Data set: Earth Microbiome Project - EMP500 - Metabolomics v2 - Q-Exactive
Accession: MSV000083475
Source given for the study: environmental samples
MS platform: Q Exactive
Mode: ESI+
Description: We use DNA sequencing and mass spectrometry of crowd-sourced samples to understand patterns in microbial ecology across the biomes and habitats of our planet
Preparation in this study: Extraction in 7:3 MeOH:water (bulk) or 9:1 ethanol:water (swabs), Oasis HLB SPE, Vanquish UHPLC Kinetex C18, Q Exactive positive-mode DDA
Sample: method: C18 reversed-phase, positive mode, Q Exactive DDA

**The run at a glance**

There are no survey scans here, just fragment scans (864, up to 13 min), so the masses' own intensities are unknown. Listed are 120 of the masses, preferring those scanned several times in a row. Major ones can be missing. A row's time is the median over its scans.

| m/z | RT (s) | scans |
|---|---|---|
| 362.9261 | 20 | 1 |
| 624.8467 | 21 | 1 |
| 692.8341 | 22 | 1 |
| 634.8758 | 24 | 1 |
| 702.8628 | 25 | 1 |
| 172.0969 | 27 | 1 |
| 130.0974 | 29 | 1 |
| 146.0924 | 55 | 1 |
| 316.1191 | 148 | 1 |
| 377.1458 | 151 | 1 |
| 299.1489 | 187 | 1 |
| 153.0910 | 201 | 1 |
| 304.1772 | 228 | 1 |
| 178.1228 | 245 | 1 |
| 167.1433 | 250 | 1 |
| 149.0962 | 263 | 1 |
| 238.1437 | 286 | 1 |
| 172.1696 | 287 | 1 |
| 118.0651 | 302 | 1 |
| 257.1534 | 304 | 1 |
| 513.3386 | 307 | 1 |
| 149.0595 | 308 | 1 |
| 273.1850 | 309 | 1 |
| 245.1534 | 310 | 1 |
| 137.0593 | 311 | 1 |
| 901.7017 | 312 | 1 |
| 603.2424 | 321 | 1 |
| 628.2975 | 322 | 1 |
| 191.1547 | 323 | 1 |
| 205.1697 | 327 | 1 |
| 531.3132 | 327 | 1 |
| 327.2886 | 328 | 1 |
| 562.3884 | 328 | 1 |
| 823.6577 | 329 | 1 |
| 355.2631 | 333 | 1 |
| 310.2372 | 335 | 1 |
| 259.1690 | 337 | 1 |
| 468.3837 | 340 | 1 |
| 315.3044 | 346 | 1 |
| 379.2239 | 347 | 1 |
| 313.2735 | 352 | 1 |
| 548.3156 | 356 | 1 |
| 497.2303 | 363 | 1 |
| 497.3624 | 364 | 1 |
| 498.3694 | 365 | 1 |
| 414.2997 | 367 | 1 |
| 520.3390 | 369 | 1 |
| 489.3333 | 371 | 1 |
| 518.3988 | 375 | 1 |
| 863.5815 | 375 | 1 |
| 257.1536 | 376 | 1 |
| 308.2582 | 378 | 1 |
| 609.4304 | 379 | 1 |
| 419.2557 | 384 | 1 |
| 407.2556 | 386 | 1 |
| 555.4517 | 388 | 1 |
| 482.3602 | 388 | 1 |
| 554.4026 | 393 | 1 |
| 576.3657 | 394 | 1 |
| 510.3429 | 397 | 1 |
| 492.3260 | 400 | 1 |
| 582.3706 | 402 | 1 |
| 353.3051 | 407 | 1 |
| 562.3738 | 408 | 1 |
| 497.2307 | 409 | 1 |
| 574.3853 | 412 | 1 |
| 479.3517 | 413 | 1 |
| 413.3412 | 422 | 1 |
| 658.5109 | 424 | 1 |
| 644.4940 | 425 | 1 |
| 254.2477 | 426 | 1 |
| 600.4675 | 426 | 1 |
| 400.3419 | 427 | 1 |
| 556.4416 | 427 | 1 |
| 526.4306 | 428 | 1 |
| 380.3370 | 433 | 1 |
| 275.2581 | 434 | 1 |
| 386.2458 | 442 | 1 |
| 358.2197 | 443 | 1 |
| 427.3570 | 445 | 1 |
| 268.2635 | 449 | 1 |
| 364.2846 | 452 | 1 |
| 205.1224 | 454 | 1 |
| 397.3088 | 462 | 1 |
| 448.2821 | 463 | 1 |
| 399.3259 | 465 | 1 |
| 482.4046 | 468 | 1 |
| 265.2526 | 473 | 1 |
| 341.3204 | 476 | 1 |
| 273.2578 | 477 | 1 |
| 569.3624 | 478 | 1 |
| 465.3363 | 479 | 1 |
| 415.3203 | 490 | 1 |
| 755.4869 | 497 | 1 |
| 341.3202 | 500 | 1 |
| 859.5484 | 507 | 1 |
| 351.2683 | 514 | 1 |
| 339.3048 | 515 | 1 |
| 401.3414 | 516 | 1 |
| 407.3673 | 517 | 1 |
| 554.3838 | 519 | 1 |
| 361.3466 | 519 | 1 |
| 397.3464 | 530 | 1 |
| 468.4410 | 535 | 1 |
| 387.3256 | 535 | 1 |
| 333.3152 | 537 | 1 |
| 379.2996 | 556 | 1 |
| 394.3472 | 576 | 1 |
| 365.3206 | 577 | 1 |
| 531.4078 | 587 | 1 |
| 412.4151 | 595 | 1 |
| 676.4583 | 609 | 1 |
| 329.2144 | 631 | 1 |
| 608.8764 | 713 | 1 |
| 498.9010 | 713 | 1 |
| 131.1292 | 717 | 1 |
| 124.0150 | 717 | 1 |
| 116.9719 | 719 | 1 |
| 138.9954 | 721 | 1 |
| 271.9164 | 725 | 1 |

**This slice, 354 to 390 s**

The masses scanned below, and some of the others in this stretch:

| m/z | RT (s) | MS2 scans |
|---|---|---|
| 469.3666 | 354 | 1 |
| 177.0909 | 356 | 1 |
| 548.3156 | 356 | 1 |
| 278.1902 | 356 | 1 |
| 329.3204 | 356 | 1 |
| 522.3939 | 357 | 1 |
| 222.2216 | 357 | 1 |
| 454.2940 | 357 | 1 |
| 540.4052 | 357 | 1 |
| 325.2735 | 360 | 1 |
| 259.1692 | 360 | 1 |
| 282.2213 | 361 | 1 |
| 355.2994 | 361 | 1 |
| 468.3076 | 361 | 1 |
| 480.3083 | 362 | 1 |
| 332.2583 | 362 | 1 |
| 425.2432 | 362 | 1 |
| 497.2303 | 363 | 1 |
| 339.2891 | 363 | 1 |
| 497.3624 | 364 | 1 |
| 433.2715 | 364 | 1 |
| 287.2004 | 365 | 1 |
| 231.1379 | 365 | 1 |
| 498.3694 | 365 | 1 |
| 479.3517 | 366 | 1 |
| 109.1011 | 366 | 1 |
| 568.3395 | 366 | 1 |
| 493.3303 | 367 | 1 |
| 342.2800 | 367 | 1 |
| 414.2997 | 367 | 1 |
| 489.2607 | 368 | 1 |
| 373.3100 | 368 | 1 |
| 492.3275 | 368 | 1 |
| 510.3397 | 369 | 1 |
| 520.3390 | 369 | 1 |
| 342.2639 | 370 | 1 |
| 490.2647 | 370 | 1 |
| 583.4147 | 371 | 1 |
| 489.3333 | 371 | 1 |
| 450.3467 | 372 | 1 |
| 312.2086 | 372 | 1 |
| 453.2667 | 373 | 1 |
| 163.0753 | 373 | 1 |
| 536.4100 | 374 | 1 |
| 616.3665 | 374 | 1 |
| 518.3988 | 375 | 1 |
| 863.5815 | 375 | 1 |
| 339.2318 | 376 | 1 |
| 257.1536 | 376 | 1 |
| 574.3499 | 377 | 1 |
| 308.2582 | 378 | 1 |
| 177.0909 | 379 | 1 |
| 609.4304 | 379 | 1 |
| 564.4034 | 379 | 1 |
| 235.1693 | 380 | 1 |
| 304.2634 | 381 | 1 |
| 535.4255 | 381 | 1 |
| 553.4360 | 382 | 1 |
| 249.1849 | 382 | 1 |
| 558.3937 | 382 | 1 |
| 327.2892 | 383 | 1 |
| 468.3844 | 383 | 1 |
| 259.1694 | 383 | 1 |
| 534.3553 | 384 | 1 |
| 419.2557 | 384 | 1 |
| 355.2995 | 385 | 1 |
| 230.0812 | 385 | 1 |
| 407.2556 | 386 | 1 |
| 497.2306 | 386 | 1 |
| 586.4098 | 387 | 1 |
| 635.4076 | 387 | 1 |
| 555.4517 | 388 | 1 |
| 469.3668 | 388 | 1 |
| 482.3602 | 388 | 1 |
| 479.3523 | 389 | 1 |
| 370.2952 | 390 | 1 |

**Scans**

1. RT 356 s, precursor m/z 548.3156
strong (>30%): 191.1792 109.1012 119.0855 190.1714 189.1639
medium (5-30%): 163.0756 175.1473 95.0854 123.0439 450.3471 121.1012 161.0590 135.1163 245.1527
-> Fragments with one fitting formula: 123.0439 C7H7O2+, 119.0855 C9H11+, 109.1012 C8H13+, 95.0854 C7H11+. Tentative formulas, best first: C29H46N3O5S+, score 0.27. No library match.

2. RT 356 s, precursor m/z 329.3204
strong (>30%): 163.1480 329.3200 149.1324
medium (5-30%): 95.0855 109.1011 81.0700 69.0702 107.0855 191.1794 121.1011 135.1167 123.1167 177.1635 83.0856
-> The ion is C24H41+.
Annotated peaks:
  69.0702 C5H9+
  81.0700 C6H9+
  83.0856 C6H11+
  95.0855 C7H11+
  107.0855 C8H11+
  109.1011 C8H13+
  163.1480 C12H19+
  177.1635 C13H21+
  191.1794 C14H23+
  329.3200 C24H41+ (precursor)

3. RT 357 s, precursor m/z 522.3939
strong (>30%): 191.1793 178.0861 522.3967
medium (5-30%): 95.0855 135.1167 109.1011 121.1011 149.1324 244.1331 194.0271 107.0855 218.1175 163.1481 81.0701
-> Formula only (level 4): ion C34H52NO3+; adduct uncertain.
Annotated peaks:
  81.0701 C6H9+
  95.0855 C7H11+
  107.0855 C8H11+
  109.1011 C8H13+
  163.1481 C12H19+
  178.0861 C10H12NO2+
  191.1793 C14H23+
  218.1175 C13H16NO2+
  244.1331 C15H18NO2+
  522.3967 C34H52NO3+ (precursor)

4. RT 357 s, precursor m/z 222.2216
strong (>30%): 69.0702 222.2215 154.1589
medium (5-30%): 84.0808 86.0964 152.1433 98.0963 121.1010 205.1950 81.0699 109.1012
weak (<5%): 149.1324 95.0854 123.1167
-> Ion C15H28N+, likely [M+H]+ of C15H27N; structure open. Class: Organonitrogen compounds.
Annotated peaks:
  69.0702 C5H9+
  81.0699 C6H9+
  84.0808 C5H10N+
  86.0964 C5H12N+
  95.0854 C7H11+
  98.0963 C6H12N+
  109.1012 C8H13+
  152.1433 C10H18N+
  154.1589 C10H20N+
  205.1950 C15H25+
  222.2215 C15H28N+ (precursor)
Structure candidates for C15H27N [M+H]+, most likely first:
  3-methyl-N,N-bis(3-methylbut-2-enyl)but-2-en-1-amine, CC(C)=CCN(CC=C(C)C)CC=C(C)C 0.30
  something else 0.70

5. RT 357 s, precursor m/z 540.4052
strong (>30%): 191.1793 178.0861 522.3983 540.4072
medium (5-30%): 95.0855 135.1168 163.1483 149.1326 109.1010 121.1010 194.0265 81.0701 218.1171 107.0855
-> Fragments with one fitting formula: 163.1483 C12H19+, 109.1010 C8H13+, 107.0855 C8H11+, 95.0855 C7H11+, 81.0701 C6H9+. No confident formula. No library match.

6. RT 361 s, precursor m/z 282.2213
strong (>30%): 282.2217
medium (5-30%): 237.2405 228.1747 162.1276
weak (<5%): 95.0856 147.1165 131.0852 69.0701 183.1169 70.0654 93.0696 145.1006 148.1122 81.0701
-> Best ion formula, uncertain: C20H28N+.
Annotated peaks:
  69.0701 C5H9+
  70.0654 C4H8N+
  81.0701 C6H9+
  93.0696 C7H9+
  95.0856 C7H11+
  131.0852 C10H11+
  145.1006 C11H13+
  147.1165 C11H15+
  148.1122 C10H14N+
  162.1276 C11H16N+
  183.1169 C14H15+
  228.1747 C16H22N+
  282.2217 C20H28N+ (precursor)

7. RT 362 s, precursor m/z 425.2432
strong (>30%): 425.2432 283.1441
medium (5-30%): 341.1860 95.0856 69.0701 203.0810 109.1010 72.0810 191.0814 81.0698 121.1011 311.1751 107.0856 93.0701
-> Best ion formula, uncertain: C25H33N2O4+.
Annotated peaks:
  69.0701 C5H9+
  72.0810 C4H10N+
  81.0698 C6H9+
  93.0701 C7H9+
  95.0856 C7H11+
  107.0856 C8H11+
  109.1010 C8H13+
  191.0814 C10H11N2O2+
  203.0810 C11H11N2O2+
  283.1441 C17H19N2O2+
  311.1751 C19H23N2O2+
  341.1860 C20H25N2O3+
  425.2432 C25H33N2O4+ (precursor)

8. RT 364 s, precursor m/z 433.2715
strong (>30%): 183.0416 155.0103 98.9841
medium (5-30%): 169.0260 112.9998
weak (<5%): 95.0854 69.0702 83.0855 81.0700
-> Best ion formula, uncertain: C22H42O6P+.
Annotated peaks:
  69.0702 C5H9+
  95.0854 C7H11+
  98.9841 H4O4P+
  112.9998 CH6O4P+
  155.0103 C3H8O5P+
  169.0260 C4H10O5P+
  183.0416 C5H12O5P+
Structure candidates for C22H41O6P [M+H]+, most likely first:
  CCCCCCC1CC1CCCCCCCCCC(=O)OCC1COP(=O)(O)O1 0.05
  something else 0.95

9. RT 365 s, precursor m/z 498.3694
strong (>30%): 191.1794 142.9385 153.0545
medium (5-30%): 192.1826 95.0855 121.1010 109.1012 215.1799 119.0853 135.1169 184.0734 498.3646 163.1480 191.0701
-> Best ion formula, uncertain: C30H48N3O3+. This ion alone may not settle the call.
Annotated peaks:
  95.0855 C7H11+
  109.1012 C8H13+
  119.0853 C9H11+
  153.0545 C8H9O3+
  163.1480 C12H19+
  191.0701 C11H11O3+
  191.1794 C14H23+
  215.1799 C16H23+
  498.3646 C30H48N3O3+ (precursor)

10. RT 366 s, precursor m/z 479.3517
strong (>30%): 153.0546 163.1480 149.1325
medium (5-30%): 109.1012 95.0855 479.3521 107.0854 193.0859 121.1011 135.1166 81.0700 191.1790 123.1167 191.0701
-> The ion is C32H47O3+. Class: Prenol lipids.
Annotated peaks:
  81.0700 C6H9+
  95.0855 C7H11+
  107.0854 C8H11+
  109.1012 C8H13+
  153.0546 C8H9O3+
  163.1480 C12H19+
  191.0701 C11H11O3+
  191.1790 C14H23+
  193.0859 C11H13O3+
  479.3521 C32H47O3+ (precursor)

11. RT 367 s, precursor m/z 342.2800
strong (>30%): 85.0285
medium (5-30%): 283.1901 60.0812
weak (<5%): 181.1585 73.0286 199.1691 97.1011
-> Fragments with one fitting formula: 85.0285 C4H5O2+, 60.0812 C3H10N+. Often a marker: 85.0285 (the acylcarnitine marker); isomers are possible. No confident formula. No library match.

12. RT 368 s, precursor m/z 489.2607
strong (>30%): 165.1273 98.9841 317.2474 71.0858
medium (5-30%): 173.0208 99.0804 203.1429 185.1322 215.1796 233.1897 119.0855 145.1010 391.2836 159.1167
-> Best formula C24H41O8P as [M+H]+; not identified further.
Annotated peaks:
  71.0858 C5H11+
  98.9841 H4O4P+
  99.0804 C6H11O+
  119.0855 C9H11+
  145.1010 C11H13+
  159.1167 C12H15+
  165.1273 C11H17O+
  173.0208 C3H10O6P+
  185.1322 C14H17+
  203.1429 C14H19O+
  215.1796 C16H23+
  233.1897 C16H25O+
  317.2474 C21H33O2+
  391.2836 C24H39O4+

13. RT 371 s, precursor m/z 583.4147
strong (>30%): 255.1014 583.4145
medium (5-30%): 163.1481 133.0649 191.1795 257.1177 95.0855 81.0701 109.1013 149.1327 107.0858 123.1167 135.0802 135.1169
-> Best ion formula, uncertain: C40H55O3+.
Annotated peaks:
  81.0701 C6H9+
  95.0855 C7H11+
  107.0858 C8H11+
  109.1013 C8H13+
  133.0649 C9H9O+
  135.0802 C9H11O+
  163.1481 C12H19+
  191.1795 C14H23+
  255.1014 C16H15O3+
  257.1177 C16H17O3+
  583.4145 C40H55O3+ (precursor)

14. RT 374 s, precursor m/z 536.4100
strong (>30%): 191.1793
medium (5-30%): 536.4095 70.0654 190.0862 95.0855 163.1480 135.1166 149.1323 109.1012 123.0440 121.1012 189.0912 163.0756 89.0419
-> The ion is C35H54NO3+.
Annotated peaks:
  70.0654 C4H8N+
  95.0855 C7H11+
  109.1012 C8H13+
  123.0440 C7H7O2+
  163.0756 C10H11O2+
  163.1480 C12H19+
  189.0912 C12H13O2+
  190.0862 C11H12NO2+
  191.1793 C14H23+
  536.4095 C35H54NO3+ (precursor)

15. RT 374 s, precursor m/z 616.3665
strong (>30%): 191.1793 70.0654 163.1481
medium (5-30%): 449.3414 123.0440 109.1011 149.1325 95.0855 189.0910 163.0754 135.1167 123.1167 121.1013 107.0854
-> Best ion formula, uncertain: C35H54NO6S+.
Annotated peaks:
  70.0654 C4H8N+
  95.0855 C7H11+
  107.0854 C8H11+
  109.1011 C8H13+
  123.0440 C7H7O2+
  163.0754 C10H11O2+
  163.1481 C12H19+
  189.0910 C12H13O2+
  191.1793 C14H23+
  449.3414 C31H45O2+

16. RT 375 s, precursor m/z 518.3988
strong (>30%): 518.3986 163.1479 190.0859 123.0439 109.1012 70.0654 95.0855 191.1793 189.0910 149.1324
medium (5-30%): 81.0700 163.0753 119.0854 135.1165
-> Best ion formula, uncertain: C35H52NO2+.
Annotated peaks:
  70.0654 C4H8N+
  81.0700 C6H9+
  95.0855 C7H11+
  109.1012 C8H13+
  119.0854 C9H11+
  123.0439 C7H7O2+
  163.0753 C10H11O2+
  163.1479 C12H19+
  189.0910 C12H13O2+
  190.0859 C11H12NO2+
  191.1793 C14H23+
  518.3986 C35H52NO2+ (precursor)

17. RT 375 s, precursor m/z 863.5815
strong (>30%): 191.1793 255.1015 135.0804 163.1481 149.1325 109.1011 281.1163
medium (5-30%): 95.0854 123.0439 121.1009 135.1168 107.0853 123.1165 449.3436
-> Fragments with one fitting formula: 163.1481 C12H19+, 135.0804 C9H11O+, 123.0439 C7H7O2+, 109.1011 C8H13+, 107.0853 C8H11+, 95.0854 C7H11+. No confident formula. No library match.

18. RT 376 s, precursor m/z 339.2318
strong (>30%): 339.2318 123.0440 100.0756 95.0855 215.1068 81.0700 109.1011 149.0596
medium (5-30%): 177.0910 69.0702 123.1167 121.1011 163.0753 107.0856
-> Best ion formula, uncertain: C23H31O2+.
Annotated peaks:
  69.0702 C5H9+
  81.0700 C6H9+
  95.0855 C7H11+
  107.0856 C8H11+
  109.1011 C8H13+
  123.0440 C7H7O2+
  149.0596 C9H9O2+
  163.0753 C10H11O2+
  177.0910 C11H13O2+
  215.1068 C14H15O2+
  339.2318 C23H31O2+ (precursor)

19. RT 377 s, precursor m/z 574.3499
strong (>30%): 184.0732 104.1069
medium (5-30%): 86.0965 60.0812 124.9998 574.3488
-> Best ion formula, uncertain: C29H53NO8P+.
Annotated peaks:
  60.0812 C3H10N+
  86.0965 C5H12N+
  104.1069 C5H14NO+
  124.9998 C2H6O4P+
  184.0732 C5H15NO4P+
  574.3488 C29H53NO8P+ (precursor)

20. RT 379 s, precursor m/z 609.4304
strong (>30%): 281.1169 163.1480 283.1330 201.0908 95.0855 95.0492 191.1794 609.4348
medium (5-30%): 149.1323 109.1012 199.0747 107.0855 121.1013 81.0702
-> Tentative formulas, best first: C42H57O3+, score 0.73. If right, neutral C42H56O3, [M+H]+. If C42H57O3+: assigned ions: 283.1330 C18H19O3+, 281.1169 C18H17O3+, 201.0908 C13H13O2+, 199.0747 C13H11O2+, 191.1794 C14H23+, 163.1480 C12H19+, 109.1012 C8H13+, 107.0855 C8H11+, 95.0855 C7H11+, 95.0492 C6H7O+, 81.0702 C6H9+. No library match.

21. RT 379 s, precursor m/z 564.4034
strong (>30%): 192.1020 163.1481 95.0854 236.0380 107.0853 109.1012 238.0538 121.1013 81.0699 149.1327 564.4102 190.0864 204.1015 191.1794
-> Tentative formulas, best first: C29H59NO7P+, score 0.76. If right, neutral C29H58NO7P, [M+H]+. If C29H59NO7P+: fragments: 204.1015 C12H14NO2+, 192.1020 C11H14NO2+, 191.1794 C14H23+, 190.0864 C11H12NO2+, 163.1481 C12H19+, 109.1012 C8H13+, 107.0853 C8H11+, 95.0854 C7H11+, 81.0699 C6H9+. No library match.

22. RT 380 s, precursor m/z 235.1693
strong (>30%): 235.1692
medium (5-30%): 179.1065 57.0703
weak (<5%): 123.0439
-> [M+H]+ of C15H22O2, probably 3,5-Ditert-butyl-4-hydroxybenzaldehyde, CC(C)(C)c1cc(C=O)cc(C(C)(C)C)c1O.
Annotated peaks:
  57.0703 C4H9+ (piece *C(C)(C)C)
  123.0439 C7H7O2+
  179.1065 C11H15O2+ (piece *c1cc(C=O)cc(C(C)(C)C)c1O)
  235.1692 C15H23O2+ (precursor)
Structure candidates for C15H22O2 [M+H]+, most likely first:
  3,5-Ditert-butyl-4-hydroxybenzaldehyde, CC(C)(C)c1cc(C=O)cc(C(C)(C)C)c1O 0.88
  3,5-Di-tert-butylsalicylaldehyde, CC(C)(C)c1cc(C=O)c(O)c(C(C)(C)C)c1 0.06
  something else 0.06

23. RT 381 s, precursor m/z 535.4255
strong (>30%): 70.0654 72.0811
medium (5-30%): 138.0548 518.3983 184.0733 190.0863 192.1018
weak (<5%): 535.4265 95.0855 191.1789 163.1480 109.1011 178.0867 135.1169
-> The ion is C35H55N2O2+. This ion alone may not settle the call.
Annotated peaks:
  70.0654 C4H8N+
  72.0811 C4H10N+
  95.0855 C7H11+
  138.0548 C7H8NO2+
  163.1480 C12H19+
  190.0863 C11H12NO2+
  191.1789 C14H23+
  192.1018 C11H14NO2+
  518.3983 C35H52NO2+
  535.4265 C35H55N2O2+ (precursor)

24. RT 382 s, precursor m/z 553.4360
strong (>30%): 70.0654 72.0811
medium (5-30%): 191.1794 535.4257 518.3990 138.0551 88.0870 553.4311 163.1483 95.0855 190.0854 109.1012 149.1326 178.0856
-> The ion is C35H57N2O3+.
Annotated peaks:
  70.0654 C4H8N+
  72.0811 C4H10N+
  95.0855 C7H11+
  109.1012 C8H13+
  138.0551 C7H8NO2+
  163.1483 C12H19+
  178.0856 C10H12NO2+
  190.0854 C11H12NO2+
  191.1794 C14H23+
  518.3990 C35H52NO2+
  535.4257 C35H55N2O2+
  553.4311 C35H57N2O3+ (precursor)

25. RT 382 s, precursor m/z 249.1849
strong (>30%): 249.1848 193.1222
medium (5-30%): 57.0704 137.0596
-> [M+H]+ of C16H24O2, probably 3',5'-Bis(tert-butyl)-4'-hydroxyacetophenone, CC(=O)c1cc(C(C)(C)C)c(O)c(C(C)(C)C)c1.
Annotated peaks:
  57.0704 C4H9+ (piece *C(C)(C)C)
  137.0596 C8H9O2+
  193.1222 C12H17O2+ (piece *c1cc(C(C)=O)cc(C(C)(C)C)c1O)
  249.1848 C16H25O2+ (precursor)
Structure candidates for C16H24O2 [M+H]+, most likely first:
  3',5'-Bis(tert-butyl)-4'-hydroxyacetophenone, CC(=O)c1cc(C(C)(C)C)c(O)c(C(C)(C)C)c1 0.76
  1-(3,5-ditert-butyl-2-hydroxyphenyl)ethanone, CC(=O)c1cc(C(C)(C)C)cc(C(C)(C)C)c1O 0.03
  7-tert-butyl-2,2,8-trimethyl-3,4-dihydrochromen-6-ol, Cc1c2c(cc(O)c1C(C)(C)C)CCC(C)(C)O2 0.03
  something else 0.18

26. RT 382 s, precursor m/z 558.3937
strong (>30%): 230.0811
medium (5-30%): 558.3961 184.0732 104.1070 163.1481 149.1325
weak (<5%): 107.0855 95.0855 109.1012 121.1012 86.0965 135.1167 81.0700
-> Tentative formulas, best first: C37H52NO3+, score 0.77. If C37H52NO3+: fragment formulas: 230.0811 C13H12NO3+, 163.1481 C12H19+, 109.1012 C8H13+, 107.0855 C8H11+, 104.1070 C5H14NO+, 95.0855 C7H11+. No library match.

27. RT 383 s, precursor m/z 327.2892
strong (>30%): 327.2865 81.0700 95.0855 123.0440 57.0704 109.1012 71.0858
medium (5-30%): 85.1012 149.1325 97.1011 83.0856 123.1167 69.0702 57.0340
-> Fragments with one fitting formula: 123.0440 C7H7O2+, 109.1012 C8H13+, 97.1011 C7H13+, 95.0855 C7H11+, 85.1012 C6H13+, 83.0856 C6H11+, 81.0700 C6H9+, 71.0858 C5H11+, 69.0702 C5H9+, 57.0704 C4H9+, 57.0340 C3H5O+. No confident formula. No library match.

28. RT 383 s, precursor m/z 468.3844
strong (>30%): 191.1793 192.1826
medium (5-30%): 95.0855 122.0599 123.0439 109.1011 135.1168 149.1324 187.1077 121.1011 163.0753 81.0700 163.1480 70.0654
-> Fragments with one fitting formula: 163.1480 C12H19+, 123.0439 C7H7O2+, 122.0599 C7H8NO+, 109.1011 C8H13+, 95.0855 C7H11+, 81.0700 C6H9+, 70.0654 C4H8N+. No confident formula. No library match.

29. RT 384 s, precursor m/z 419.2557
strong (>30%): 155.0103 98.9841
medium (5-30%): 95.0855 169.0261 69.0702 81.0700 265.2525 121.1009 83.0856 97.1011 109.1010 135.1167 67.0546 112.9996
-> [M+H]+ of C21H39O6P; a weak lead is CPA(18:1(9Z)/0:0), CCCCCCCCC=CCCCCCCCC(=O)OCC1COP(=O)(O)O1 or something close to it. Class: Glycerophospholipids.
Annotated peaks:
  67.0546 C5H7+
  69.0702 C5H9+
  81.0700 C6H9+
  83.0856 C6H11+
  95.0855 C7H11+
  97.1011 C7H13+
  98.9841 H4O4P+
  109.1010 C8H13+
  112.9996 CH6O4P+
  155.0103 C3H8O5P+
  169.0261 C4H10O5P+
  265.2525 C18H33O+

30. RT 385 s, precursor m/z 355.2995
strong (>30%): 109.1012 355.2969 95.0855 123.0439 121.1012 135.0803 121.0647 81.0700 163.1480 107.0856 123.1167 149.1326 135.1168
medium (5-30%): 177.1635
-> Fragments with one fitting formula: 163.1480 C12H19+, 135.0803 C9H11O+, 123.0439 C7H7O2+, 121.0647 C8H9O+, 109.1012 C8H13+, 107.0856 C8H11+, 95.0855 C7H11+, 81.0700 C6H9+. No confident formula. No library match.

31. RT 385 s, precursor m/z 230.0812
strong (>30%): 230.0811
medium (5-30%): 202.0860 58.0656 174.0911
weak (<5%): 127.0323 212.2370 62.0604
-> Best ion formula, uncertain: C13H12NO3+.
Annotated peaks:
  174.0911 C11H12NO+
  202.0860 C12H12NO2+
  230.0811 C13H12NO3+ (precursor)

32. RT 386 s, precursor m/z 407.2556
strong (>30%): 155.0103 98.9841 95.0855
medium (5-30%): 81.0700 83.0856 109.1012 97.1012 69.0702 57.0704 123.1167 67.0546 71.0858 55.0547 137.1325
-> The ion is C20H40O6P+. Class: Glycerophospholipids.
Annotated peaks:
  55.0547 C4H7+
  57.0704 C4H9+
  67.0546 C5H7+
  69.0702 C5H9+
  71.0858 C5H11+
  81.0700 C6H9+
  83.0856 C6H11+
  95.0855 C7H11+
  97.1012 C7H13+
  98.9841 H4O4P+
  109.1012 C8H13+
  137.1325 C10H17+
  155.0103 C3H8O5P+

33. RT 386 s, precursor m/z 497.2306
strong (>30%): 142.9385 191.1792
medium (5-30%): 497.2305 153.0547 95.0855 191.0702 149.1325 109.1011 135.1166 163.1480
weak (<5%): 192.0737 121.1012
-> Fragments with one fitting formula: 163.1480 C12H19+, 153.0547 C8H9O3+, 109.1011 C8H13+, 95.0855 C7H11+. No confident formula. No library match.

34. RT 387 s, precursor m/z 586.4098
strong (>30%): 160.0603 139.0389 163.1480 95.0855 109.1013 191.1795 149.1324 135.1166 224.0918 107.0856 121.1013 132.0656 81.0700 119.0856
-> The ion is C35H56NO6+.
Annotated peaks:
  81.0700 C6H9+
  95.0855 C7H11+
  107.0856 C8H11+
  109.1013 C8H13+
  119.0856 C9H11+
  132.0656 C5H10NO3+
  139.0389 C7H7O3+
  160.0603 C6H10NO4+
  163.1480 C12H19+
  191.1795 C14H23+
  224.0918 C11H14NO4+

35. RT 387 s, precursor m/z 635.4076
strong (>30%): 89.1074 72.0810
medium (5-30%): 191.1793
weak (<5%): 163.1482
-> Fragments with one fitting formula: 89.1074 C4H13N2+, 72.0810 C4H10N+. No confident formula. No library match.

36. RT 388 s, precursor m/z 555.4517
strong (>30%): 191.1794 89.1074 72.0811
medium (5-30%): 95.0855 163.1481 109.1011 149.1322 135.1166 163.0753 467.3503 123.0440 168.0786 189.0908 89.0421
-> Best ion formula, uncertain: C35H59N2O3+.
Annotated peaks:
  72.0811 C4H10N+
  89.1074 C4H13N2+
  95.0855 C7H11+
  109.1011 C8H13+
  123.0440 C7H7O2+
  163.0753 C10H11O2+
  163.1481 C12H19+
  189.0908 C12H13O2+
  191.1794 C14H23+
  467.3503 C31H47O3+

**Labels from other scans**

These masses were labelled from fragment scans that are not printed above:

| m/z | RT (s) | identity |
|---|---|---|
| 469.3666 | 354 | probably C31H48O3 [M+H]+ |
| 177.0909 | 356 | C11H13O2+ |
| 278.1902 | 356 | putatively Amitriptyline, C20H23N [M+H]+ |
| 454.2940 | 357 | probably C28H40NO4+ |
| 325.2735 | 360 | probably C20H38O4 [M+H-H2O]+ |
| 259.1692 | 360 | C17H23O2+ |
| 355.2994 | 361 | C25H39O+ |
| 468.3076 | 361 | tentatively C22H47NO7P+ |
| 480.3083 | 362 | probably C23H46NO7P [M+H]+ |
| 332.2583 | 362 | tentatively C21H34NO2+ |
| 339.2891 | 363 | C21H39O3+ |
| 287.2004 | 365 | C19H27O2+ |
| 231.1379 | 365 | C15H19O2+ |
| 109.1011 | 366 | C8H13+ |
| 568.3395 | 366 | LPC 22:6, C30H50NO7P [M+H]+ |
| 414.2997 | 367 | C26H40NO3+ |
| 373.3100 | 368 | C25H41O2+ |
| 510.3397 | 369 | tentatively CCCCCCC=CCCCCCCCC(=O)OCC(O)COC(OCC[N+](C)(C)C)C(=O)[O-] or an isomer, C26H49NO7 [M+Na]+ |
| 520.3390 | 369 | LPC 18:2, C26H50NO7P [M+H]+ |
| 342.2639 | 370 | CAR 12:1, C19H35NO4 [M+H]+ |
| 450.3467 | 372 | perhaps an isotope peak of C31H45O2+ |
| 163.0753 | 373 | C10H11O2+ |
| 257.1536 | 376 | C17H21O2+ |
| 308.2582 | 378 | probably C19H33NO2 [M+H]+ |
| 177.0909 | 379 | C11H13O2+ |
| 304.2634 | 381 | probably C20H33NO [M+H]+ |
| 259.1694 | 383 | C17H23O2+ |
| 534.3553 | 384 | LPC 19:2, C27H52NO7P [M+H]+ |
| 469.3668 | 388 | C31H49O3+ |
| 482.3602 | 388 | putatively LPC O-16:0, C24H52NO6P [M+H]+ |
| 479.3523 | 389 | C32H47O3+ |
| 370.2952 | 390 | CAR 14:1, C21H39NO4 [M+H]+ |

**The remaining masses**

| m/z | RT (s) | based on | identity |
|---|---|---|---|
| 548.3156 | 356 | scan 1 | unknown |
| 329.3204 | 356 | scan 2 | C24H41+ |
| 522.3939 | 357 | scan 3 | C34H52NO3+ |
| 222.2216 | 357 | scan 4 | probably C15H27N [M+H]+ |
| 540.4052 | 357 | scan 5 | unknown |
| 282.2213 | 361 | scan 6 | tentatively C20H28N+ |
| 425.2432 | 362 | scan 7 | tentatively C25H33N2O4+ |
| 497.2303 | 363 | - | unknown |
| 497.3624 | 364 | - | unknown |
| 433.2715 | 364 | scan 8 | tentatively C22H42O6P+ |
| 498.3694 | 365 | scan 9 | tentatively C30H48N3O3+ |
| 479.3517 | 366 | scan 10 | C32H47O3+ |
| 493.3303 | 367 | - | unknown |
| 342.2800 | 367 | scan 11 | unknown |
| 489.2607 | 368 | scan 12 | probably C24H41O8P [M+H]+ |
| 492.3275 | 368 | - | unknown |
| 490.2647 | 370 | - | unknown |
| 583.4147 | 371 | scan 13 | tentatively C40H55O3+ |
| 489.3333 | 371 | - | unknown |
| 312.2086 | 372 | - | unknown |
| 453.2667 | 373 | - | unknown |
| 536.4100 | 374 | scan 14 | C35H54NO3+ |
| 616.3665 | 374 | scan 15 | tentatively C35H54NO6S+ |
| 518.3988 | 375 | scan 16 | tentatively C35H52NO2+ |
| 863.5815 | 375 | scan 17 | unknown |
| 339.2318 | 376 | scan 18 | tentatively C23H31O2+ |
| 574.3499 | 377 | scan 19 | tentatively C29H53NO8P+ |
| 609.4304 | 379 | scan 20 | unknown |
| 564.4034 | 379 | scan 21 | unknown |
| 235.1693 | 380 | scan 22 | likely 3,5-Ditert-butyl-4-hydroxybenzaldehyde, C15H22O2 [M+H]+, usually a lab contaminant |
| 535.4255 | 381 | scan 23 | probably C35H55N2O2+ |
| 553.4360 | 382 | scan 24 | C35H57N2O3+ |
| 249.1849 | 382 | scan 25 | likely 3',5'-Bis(tert-butyl)-4'-hydroxyacetophenone, C16H24O2 [M+H]+, usually a lab contaminant |
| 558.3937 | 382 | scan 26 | unknown |
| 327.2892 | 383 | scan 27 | unknown |
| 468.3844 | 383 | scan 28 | unknown |
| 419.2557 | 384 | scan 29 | tentatively CPA(18:1(9Z)/0:0) or an isomer, C21H39O6P [M+H]+ |
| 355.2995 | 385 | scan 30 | unknown |
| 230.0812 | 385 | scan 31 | tentatively C13H12NO3+ |
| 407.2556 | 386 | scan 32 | C20H40O6P+ |
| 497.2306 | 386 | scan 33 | unknown |
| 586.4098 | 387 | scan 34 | C35H56NO6+ |
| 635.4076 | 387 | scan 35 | unknown |
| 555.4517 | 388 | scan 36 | tentatively C35H59N2O3+ |